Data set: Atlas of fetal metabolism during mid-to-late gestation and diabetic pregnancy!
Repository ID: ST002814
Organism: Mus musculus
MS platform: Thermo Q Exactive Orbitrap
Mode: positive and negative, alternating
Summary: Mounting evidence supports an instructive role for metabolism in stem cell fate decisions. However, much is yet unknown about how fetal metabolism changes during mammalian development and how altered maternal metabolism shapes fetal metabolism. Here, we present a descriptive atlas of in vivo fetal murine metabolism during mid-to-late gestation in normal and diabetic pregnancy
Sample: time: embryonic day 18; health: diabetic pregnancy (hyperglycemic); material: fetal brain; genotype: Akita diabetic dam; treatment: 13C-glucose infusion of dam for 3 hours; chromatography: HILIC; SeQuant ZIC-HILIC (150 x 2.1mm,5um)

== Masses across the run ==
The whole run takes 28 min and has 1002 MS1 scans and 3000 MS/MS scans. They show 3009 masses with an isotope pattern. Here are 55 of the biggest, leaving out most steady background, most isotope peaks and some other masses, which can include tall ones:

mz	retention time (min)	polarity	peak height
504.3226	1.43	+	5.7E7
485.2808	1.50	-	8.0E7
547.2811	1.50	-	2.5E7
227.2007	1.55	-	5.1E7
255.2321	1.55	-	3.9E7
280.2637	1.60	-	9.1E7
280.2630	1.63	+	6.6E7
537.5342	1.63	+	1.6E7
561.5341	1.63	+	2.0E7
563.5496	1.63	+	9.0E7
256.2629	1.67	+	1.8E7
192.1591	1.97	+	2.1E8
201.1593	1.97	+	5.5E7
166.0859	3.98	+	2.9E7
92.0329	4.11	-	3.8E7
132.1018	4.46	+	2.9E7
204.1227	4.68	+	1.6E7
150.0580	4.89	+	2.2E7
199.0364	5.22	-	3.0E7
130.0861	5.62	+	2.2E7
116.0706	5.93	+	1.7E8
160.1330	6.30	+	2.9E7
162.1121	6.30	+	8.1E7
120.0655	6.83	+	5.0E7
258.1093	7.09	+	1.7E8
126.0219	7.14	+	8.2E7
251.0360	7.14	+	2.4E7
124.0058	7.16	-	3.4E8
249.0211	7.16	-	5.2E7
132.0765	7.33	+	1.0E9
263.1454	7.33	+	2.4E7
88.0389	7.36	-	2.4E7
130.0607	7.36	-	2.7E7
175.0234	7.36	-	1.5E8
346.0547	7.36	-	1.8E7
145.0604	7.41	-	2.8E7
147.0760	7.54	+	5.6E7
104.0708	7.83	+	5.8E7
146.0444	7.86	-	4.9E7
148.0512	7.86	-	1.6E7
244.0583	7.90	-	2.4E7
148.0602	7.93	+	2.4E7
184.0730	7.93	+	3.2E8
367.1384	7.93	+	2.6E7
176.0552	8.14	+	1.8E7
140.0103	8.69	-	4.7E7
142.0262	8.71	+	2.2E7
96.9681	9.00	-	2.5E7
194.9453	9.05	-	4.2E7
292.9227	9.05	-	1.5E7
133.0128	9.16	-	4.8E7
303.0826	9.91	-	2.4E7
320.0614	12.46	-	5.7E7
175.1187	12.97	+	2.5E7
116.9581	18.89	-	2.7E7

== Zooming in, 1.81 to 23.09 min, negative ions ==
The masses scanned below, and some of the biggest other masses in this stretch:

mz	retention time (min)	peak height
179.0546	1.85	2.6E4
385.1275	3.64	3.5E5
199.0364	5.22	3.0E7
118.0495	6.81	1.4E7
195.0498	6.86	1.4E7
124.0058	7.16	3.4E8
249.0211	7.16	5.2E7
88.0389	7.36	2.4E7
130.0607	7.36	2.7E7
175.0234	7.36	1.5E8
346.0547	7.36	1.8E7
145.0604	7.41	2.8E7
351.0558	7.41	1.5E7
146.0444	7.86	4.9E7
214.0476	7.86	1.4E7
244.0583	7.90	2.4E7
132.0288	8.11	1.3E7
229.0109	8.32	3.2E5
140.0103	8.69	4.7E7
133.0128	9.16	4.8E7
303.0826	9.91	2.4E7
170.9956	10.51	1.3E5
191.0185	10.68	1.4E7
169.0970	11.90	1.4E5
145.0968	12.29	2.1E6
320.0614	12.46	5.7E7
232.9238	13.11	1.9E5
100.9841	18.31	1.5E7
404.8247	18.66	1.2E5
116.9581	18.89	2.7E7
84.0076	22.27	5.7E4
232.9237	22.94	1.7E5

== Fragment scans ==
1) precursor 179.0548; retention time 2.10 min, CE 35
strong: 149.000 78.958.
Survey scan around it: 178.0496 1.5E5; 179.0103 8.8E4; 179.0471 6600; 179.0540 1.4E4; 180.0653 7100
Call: Ion formula probably C6H11O6-. Some main peaks are unassigned, so the spectrum may be mixed. The spectrum may be mixed.

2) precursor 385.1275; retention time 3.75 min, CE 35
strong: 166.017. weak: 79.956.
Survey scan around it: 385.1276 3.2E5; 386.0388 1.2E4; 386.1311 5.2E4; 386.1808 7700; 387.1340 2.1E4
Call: No confident match or formula.

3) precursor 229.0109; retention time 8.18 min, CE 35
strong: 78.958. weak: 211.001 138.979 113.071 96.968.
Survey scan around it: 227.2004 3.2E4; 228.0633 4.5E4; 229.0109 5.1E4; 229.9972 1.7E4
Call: Composition C5H10O8P-; not identified further. This scan alone may not settle the call.

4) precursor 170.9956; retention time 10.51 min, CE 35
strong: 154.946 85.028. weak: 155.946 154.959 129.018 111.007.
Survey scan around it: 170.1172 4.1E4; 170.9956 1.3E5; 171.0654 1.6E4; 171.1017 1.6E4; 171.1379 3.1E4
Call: Ion formula probably C3H7O6S-. The call may need more than this one scan. Some main peaks are unassigned, so the spectrum may be mixed.

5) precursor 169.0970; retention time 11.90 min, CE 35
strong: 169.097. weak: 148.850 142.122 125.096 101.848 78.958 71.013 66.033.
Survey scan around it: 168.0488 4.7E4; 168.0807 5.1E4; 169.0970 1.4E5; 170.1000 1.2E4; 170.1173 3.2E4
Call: Ion formula probably C8H13N2O2-. The call may need more than this one scan.

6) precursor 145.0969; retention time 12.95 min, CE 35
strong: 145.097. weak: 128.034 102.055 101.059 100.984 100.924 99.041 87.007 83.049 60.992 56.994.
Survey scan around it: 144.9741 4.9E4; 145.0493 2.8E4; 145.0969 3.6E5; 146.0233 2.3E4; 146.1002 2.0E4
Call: Ion formula probably C6H13N2O2-. The call may need more than this one scan.

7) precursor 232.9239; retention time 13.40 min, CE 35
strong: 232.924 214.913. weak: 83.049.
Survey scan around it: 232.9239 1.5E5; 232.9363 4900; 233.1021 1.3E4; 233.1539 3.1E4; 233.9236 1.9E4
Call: Reads as inorganic or metal-containing ion. Confidence 0.65.

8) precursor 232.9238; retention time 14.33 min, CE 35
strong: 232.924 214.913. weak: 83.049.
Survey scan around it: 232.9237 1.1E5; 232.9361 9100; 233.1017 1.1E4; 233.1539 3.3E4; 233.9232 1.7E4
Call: Reads as inorganic or metal-containing ion. Confidence 0.65.

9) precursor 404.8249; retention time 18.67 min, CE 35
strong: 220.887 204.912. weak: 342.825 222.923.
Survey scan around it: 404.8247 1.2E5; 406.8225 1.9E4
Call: Reads as inorganic or metal-containing ion. Confidence 0.80.

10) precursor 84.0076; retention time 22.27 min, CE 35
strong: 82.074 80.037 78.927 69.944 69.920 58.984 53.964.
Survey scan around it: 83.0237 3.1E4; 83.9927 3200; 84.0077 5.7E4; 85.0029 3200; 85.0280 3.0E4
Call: Reads as inorganic or metal-containing ion. Confidence 0.65.

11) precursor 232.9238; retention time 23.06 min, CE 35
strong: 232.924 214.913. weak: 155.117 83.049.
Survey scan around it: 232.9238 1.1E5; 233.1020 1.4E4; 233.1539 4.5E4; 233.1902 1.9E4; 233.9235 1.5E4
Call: Reads as inorganic or metal-containing ion. Confidence 0.65.

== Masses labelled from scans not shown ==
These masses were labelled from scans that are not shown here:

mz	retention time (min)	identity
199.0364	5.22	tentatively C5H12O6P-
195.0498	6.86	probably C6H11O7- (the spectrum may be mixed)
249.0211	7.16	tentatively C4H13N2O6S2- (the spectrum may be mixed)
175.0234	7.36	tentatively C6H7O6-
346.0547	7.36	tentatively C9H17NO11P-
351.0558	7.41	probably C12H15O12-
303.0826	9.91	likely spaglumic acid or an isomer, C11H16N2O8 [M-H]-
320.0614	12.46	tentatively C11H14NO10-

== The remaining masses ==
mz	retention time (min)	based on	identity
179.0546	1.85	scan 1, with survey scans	probably an isotope peak of 178.0496, and not the ion that its scan alone suggests
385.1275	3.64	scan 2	unassigned
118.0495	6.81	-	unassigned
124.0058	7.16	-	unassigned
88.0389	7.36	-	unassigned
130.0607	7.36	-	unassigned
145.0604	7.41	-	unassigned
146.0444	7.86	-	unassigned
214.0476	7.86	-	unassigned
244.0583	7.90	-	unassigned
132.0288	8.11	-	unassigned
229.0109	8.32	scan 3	probably C5H10O8P-
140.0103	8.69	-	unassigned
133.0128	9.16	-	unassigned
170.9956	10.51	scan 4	tentatively C3H7O6S- (the spectrum may be mixed)
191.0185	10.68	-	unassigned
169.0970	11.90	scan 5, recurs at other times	tentatively C8H13N2O2- (perhaps background, or a peak's tail)
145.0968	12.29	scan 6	tentatively C6H13N2O2-
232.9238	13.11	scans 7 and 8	probably an inorganic or metal-containing ion
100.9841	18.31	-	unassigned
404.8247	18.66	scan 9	probably an inorganic or metal-containing ion
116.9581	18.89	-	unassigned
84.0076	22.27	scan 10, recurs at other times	probably an inorganic or metal-containing ion (perhaps background, or a peak's tail)
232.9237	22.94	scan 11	probably an inorganic or metal-containing ion